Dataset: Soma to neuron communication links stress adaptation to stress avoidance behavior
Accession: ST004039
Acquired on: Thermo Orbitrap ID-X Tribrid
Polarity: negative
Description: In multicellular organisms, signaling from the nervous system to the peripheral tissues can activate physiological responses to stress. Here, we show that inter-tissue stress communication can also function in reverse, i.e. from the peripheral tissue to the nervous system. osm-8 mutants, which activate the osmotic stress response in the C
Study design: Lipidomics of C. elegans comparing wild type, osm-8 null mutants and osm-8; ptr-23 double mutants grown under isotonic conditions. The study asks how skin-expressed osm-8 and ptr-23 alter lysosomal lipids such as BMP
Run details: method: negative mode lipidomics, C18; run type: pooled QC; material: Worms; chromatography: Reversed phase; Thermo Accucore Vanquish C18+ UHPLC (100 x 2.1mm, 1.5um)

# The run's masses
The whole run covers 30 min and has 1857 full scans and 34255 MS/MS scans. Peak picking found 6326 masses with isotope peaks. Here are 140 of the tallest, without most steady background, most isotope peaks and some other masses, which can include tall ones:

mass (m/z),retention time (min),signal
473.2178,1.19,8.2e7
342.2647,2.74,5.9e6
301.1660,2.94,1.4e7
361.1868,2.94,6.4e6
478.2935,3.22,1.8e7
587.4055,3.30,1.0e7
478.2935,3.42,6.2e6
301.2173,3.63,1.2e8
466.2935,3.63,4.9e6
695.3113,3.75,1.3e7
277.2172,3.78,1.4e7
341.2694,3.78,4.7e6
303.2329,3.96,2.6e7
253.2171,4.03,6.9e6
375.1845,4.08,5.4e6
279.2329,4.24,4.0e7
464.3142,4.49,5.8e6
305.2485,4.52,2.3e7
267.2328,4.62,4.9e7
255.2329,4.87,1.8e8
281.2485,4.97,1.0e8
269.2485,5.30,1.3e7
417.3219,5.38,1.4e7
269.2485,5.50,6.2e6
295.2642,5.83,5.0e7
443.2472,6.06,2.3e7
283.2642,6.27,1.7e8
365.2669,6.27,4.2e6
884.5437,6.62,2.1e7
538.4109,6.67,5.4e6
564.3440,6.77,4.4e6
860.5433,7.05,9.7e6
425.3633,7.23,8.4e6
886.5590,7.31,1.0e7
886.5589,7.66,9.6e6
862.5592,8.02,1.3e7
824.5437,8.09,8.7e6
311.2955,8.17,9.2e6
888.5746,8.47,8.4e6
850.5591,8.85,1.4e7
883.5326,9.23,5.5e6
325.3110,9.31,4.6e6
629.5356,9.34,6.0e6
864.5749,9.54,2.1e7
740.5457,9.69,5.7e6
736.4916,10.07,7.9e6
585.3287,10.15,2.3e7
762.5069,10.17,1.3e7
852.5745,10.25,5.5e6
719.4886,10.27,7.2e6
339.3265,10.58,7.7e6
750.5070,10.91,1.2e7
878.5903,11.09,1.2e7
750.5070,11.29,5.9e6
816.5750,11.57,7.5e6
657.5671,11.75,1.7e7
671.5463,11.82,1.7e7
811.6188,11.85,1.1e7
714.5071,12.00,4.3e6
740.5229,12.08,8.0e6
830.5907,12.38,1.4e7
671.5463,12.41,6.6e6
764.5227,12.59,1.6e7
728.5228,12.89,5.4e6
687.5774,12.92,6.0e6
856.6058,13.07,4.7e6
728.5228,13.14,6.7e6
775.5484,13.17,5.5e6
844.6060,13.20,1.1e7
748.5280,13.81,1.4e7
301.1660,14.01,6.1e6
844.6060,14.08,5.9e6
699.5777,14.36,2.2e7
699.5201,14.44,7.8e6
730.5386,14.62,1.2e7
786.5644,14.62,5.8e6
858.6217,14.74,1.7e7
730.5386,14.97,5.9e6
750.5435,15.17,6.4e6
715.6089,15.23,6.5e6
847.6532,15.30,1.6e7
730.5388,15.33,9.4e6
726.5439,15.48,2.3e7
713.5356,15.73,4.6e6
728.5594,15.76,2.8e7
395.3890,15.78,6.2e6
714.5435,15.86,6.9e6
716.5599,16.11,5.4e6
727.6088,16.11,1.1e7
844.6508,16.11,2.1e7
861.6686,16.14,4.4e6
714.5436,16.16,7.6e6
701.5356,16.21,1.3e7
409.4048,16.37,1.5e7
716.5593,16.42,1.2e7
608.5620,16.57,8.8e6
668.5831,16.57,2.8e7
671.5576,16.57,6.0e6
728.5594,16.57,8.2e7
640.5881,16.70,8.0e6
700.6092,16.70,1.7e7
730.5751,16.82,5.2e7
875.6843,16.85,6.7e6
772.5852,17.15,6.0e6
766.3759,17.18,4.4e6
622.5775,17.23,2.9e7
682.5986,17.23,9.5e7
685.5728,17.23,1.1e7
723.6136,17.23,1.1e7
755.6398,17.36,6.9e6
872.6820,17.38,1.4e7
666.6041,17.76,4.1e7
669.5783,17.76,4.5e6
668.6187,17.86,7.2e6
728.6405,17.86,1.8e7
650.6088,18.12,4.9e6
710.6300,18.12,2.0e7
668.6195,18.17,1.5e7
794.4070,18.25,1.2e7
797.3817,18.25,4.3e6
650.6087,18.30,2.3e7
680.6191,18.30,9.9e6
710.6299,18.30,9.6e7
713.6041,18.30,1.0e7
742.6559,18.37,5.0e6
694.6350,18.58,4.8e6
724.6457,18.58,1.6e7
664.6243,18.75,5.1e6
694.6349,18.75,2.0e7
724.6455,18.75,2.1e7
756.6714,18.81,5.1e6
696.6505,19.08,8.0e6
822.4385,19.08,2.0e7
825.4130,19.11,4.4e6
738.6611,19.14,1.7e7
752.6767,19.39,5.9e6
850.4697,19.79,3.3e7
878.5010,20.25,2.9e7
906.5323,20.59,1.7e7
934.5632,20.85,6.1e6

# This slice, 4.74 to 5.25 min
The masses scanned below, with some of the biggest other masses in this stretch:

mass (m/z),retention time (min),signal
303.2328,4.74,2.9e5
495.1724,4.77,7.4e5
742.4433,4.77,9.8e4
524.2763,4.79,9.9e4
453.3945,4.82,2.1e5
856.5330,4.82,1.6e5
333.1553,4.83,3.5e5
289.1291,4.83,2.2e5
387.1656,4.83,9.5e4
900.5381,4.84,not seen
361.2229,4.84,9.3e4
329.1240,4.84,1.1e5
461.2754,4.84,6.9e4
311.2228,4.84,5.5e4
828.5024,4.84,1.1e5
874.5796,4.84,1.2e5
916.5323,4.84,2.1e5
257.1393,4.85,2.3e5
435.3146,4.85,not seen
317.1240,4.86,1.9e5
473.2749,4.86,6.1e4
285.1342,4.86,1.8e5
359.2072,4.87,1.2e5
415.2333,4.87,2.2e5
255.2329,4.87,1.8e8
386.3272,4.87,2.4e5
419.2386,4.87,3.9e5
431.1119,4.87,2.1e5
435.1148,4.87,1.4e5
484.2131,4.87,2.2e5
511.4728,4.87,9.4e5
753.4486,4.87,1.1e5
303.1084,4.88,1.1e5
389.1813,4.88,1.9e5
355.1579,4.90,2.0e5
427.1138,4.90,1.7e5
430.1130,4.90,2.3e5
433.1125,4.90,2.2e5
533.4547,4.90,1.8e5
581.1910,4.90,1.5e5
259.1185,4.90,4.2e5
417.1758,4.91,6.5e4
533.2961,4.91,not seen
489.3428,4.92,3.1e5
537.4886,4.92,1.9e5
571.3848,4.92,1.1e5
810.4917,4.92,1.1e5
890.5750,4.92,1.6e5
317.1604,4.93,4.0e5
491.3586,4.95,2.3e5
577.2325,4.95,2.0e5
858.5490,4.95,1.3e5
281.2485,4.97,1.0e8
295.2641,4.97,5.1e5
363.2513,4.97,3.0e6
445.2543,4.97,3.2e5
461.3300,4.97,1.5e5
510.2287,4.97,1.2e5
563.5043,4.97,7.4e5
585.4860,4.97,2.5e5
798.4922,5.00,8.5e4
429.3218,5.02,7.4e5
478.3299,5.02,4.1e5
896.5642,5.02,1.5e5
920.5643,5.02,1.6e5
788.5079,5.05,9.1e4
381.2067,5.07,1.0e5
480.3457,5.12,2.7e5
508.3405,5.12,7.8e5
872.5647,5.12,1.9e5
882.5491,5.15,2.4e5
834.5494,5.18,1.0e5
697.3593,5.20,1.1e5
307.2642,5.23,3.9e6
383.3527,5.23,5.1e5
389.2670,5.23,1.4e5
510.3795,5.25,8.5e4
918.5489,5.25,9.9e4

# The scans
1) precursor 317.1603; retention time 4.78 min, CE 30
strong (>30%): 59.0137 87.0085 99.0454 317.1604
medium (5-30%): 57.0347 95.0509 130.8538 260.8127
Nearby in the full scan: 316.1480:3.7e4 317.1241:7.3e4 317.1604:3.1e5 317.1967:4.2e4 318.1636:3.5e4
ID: The ion is C15H25O7-. Confidence 0.92.

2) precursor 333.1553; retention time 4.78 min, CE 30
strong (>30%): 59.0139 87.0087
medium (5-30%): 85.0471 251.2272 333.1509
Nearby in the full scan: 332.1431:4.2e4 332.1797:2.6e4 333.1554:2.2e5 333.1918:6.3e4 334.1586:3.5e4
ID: The ion is C15H25O8-. Confidence 0.92.

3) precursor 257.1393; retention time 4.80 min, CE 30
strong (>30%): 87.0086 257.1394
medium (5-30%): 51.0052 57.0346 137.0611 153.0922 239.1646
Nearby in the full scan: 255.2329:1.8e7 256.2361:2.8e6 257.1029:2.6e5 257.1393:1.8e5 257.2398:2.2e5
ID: The ion is C13H21O5-. Confidence 0.97.

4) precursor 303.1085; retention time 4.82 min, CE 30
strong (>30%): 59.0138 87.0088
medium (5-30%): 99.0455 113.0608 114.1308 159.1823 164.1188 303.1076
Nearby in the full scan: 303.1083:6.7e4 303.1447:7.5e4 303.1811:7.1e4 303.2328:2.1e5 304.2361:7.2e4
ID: Best ion formula, uncertain: C13H19O8-. Confidence 0.50. The spectrum may be mixed.

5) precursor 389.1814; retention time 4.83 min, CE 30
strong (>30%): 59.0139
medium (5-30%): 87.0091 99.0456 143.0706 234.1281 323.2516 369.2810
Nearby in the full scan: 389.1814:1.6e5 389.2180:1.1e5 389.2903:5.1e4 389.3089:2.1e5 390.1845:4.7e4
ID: The ion is C18H29O9-. Confidence 0.98.

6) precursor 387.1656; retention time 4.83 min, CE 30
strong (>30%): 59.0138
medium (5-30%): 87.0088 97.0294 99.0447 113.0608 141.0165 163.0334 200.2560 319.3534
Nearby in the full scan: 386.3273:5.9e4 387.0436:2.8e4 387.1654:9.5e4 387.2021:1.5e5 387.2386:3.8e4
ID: The ion is C18H27O9-. Confidence 0.99.

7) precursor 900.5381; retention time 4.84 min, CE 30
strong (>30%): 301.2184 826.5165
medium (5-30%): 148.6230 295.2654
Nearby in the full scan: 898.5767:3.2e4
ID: Probably PC 40:10;O, C48H76NO9P, as [M+CH3COO]-. This scan alone may not settle the call. Confidence 0.80.

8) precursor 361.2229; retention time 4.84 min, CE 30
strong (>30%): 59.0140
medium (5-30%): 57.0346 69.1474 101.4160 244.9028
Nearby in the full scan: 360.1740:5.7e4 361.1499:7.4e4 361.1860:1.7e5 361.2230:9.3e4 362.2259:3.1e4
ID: The ion is C18H33O7-. Confidence 0.93. The spectrum may be mixed.

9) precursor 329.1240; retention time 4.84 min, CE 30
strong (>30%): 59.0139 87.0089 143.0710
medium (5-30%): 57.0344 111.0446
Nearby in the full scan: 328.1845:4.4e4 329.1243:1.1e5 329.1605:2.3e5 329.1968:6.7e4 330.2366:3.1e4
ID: The ion is C15H21O8-. This scan alone may not settle the call. Confidence 0.91. The spectrum may be mixed.

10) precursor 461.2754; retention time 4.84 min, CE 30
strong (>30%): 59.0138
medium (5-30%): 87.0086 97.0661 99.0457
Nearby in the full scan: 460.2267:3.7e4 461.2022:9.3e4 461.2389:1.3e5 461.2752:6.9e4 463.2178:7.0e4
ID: Best ion formula, uncertain: C23H41O9-. Another ion of the same compound would help confirm this. Confidence 0.67. The spectrum may be mixed.

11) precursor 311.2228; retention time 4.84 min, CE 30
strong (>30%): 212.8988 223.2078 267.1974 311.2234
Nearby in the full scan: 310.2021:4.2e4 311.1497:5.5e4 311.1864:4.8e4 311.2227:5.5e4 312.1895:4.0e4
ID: Best ion formula, uncertain: C18H31O4-. This scan alone may not settle the call. The spectrum may be mixed.

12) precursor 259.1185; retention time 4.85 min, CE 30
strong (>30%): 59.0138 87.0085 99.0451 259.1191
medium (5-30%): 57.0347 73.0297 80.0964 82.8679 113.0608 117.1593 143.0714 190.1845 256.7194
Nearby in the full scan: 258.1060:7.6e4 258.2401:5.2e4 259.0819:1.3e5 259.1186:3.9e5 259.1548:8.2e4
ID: The ion is C12H19O6-. Confidence 1.00.

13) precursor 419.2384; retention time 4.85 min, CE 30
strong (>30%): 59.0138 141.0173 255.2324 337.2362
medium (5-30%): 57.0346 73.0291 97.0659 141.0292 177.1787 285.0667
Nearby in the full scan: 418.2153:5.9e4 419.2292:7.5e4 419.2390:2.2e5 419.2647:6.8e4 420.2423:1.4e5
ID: No confident formula. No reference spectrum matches.

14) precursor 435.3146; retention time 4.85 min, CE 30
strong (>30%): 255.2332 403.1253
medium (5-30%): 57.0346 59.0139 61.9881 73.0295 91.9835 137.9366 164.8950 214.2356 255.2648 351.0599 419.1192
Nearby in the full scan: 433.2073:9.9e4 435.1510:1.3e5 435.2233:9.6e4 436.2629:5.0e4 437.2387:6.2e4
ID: No confident formula. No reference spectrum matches.

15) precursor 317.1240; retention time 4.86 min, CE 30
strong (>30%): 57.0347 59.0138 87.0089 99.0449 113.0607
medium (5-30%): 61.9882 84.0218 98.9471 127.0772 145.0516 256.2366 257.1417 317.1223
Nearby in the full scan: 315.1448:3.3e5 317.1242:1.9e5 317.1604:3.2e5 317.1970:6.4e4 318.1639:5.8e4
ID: Best ion formula, uncertain: C14H21O8-. Confidence 0.57. The spectrum may be mixed.

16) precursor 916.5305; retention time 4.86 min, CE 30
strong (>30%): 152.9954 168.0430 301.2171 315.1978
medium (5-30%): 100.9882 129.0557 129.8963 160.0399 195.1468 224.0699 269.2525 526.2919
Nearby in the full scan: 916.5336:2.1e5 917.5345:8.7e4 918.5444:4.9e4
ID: Best ion formula, uncertain: C48H80NNaO12P-. Another ion of the same compound would help confirm this. Confidence 0.75.

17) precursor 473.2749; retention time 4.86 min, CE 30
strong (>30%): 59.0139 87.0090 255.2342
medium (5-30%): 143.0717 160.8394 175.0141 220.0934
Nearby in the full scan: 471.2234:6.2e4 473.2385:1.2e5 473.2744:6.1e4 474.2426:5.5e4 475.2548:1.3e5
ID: No confident formula. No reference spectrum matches. The spectrum may be mixed.

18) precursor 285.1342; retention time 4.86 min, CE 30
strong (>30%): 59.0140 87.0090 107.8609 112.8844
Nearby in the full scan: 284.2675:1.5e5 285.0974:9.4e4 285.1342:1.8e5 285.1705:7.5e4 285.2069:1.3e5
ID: The ion is C14H21O6-. Confidence 0.93.

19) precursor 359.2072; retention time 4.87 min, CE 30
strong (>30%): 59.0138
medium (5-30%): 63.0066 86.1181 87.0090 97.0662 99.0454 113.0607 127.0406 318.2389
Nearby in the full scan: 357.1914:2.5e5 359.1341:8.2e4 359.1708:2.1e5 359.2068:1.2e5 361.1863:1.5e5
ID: The ion is C18H31O7-. Confidence 0.98.

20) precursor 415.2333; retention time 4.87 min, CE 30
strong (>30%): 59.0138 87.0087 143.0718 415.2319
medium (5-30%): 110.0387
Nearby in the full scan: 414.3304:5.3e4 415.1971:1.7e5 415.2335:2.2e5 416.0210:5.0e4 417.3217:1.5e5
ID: The ion is C21H35O8-. Confidence 0.98.

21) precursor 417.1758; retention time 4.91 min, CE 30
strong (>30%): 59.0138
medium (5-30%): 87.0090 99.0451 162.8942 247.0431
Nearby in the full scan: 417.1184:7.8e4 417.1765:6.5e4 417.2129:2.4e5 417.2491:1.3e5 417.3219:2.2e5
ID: No confident formula. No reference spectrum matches. The spectrum may be mixed.

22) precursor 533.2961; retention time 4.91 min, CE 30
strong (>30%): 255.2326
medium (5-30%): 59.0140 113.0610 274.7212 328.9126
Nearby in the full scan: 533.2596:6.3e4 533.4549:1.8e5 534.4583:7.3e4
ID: The ion is C26H45O11-. Confidence 0.93.

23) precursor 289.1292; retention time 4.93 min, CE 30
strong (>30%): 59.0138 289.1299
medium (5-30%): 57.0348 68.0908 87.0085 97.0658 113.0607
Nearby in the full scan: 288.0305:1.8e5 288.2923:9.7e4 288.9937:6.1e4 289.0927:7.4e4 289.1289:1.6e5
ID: Best ion formula, uncertain: C13H21O7-. Confidence 0.77. The spectrum may be mixed.

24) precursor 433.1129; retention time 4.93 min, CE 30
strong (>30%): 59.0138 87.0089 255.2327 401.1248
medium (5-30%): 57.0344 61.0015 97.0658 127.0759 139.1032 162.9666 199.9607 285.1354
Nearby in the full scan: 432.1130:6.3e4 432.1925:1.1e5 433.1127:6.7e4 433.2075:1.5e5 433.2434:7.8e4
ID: No confident formula. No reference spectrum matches. The spectrum may be mixed.

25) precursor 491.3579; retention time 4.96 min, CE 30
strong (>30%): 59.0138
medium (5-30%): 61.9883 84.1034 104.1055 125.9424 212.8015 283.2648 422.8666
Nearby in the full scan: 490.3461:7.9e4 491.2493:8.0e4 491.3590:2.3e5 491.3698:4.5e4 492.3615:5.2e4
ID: Ranked ion formulas (unconfirmed): C26H51O8- 0.78. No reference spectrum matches.

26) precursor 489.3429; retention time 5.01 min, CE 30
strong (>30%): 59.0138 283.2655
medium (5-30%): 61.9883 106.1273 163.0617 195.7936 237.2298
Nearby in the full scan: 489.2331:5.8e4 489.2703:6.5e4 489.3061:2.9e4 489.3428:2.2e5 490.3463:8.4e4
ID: Best ion formula, uncertain: C26H49O8-. Another ion of the same compound would help confirm this. Confidence 0.85.

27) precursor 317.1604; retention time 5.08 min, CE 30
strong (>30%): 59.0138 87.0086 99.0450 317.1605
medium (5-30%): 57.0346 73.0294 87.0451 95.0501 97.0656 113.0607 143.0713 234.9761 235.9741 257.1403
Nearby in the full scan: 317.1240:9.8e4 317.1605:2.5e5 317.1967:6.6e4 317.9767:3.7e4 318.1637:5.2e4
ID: Best ion formula, uncertain: C15H25O7-. Confidence 0.69.

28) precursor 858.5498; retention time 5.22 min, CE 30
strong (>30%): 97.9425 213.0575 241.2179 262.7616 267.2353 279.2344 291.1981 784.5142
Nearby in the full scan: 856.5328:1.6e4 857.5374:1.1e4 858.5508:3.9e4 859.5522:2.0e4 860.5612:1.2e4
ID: Best ion formula, uncertain: C45H81NO12P-.

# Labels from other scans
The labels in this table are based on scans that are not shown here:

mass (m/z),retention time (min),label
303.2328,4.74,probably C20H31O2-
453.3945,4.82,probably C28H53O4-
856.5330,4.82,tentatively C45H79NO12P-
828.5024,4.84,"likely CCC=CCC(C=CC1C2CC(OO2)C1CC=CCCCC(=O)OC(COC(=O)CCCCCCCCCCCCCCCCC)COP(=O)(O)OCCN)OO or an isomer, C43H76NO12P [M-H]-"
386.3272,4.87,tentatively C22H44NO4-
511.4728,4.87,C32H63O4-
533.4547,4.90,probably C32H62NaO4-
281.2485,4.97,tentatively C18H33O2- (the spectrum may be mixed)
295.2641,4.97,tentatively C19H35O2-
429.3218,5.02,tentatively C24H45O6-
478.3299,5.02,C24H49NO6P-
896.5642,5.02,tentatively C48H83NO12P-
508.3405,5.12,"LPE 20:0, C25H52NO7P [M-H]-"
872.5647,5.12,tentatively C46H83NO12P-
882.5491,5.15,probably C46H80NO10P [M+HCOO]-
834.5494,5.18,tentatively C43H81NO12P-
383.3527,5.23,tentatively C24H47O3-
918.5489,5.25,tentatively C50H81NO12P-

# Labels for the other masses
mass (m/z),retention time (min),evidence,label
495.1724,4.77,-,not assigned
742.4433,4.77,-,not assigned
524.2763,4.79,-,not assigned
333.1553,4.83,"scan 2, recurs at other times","C15H25O8- (perhaps background, or a peak's tail)"
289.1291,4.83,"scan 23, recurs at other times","tentatively C13H21O7- (the spectrum may be mixed) (perhaps background, or a peak's tail)"
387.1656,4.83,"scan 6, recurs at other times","C18H27O9- (perhaps background, or a peak's tail)"
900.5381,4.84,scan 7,"likely PC 40:10;O, C48H76NO9P [M+CH3COO]- (not in the survey scan, so doubtful)"
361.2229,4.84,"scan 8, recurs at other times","C18H33O7- (the spectrum may be mixed) (perhaps background, or a peak's tail)"
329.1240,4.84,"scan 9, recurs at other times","probably C15H21O8- (the spectrum may be mixed) (perhaps background, or a peak's tail)"
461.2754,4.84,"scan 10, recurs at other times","tentatively C23H41O9- (the spectrum may be mixed) (perhaps background, or a peak's tail)"
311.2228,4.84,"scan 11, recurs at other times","tentatively C18H31O4- (the spectrum may be mixed) (perhaps background, or a peak's tail)"
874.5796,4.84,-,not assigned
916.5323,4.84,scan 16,tentatively C48H80NNaO12P-
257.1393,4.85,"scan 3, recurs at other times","C13H21O5- (perhaps background, or a peak's tail)"
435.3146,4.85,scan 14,not assigned
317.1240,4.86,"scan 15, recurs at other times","tentatively C14H21O8- (the spectrum may be mixed) (perhaps background, or a peak's tail)"
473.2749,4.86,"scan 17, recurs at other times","not assigned (perhaps background, or a peak's tail)"
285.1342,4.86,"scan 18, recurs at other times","C14H21O6- (perhaps background, or a peak's tail)"
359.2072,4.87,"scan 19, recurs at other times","C18H31O7- (perhaps background, or a peak's tail)"
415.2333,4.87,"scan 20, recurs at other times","C21H35O8- (perhaps background, or a peak's tail)"
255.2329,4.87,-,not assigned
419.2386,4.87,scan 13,not assigned
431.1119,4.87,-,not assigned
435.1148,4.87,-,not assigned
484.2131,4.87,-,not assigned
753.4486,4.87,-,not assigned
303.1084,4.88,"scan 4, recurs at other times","tentatively C13H19O8- (the spectrum may be mixed) (perhaps background, or a peak's tail)"
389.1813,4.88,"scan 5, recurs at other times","C18H29O9- (perhaps background, or a peak's tail)"
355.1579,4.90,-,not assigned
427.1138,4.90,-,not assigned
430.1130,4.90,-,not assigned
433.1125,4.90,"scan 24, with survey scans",probably an isotope peak of 431.1119
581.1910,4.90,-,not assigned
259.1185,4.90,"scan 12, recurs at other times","C12H19O6- (perhaps background, or a peak's tail)"
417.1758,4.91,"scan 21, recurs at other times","not assigned (perhaps background, or a peak's tail)"
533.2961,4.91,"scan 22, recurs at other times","C26H45O11- (not in the survey scan, so doubtful) (perhaps background, or a peak's tail)"
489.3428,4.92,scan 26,tentatively C26H49O8-
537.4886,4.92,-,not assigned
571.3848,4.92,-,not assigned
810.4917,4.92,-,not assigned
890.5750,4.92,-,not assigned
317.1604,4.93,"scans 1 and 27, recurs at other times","C15H25O7- (perhaps background, or a peak's tail)"
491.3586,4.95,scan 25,not assigned
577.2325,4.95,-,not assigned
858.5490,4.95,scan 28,tentatively C45H81NO12P-
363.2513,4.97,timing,probably [M-H+CH3COONa]- of the molecule that gives 281.2485 (tentatively C18H34O2)
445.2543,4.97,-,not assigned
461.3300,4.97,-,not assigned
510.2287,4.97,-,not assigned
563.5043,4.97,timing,probably [2M-H]- of the molecule that gives 281.2485 (tentatively C18H34O2)
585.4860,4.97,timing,probably [2M+Na-2H]- of the molecule that gives 281.2485 (tentatively C18H34O2)
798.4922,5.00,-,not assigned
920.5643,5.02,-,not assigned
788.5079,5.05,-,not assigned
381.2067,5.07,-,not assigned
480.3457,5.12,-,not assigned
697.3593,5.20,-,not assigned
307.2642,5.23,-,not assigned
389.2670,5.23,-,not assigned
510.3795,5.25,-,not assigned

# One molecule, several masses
- At 4.97 min, 4 masses probably come from one molecule, C18H34O2: 281.2485 [M-H]-, 363.2513 [M-H+CH3COONa]-, 563.5043 [2M-H]- and 585.4860 [2M+Na-2H]-.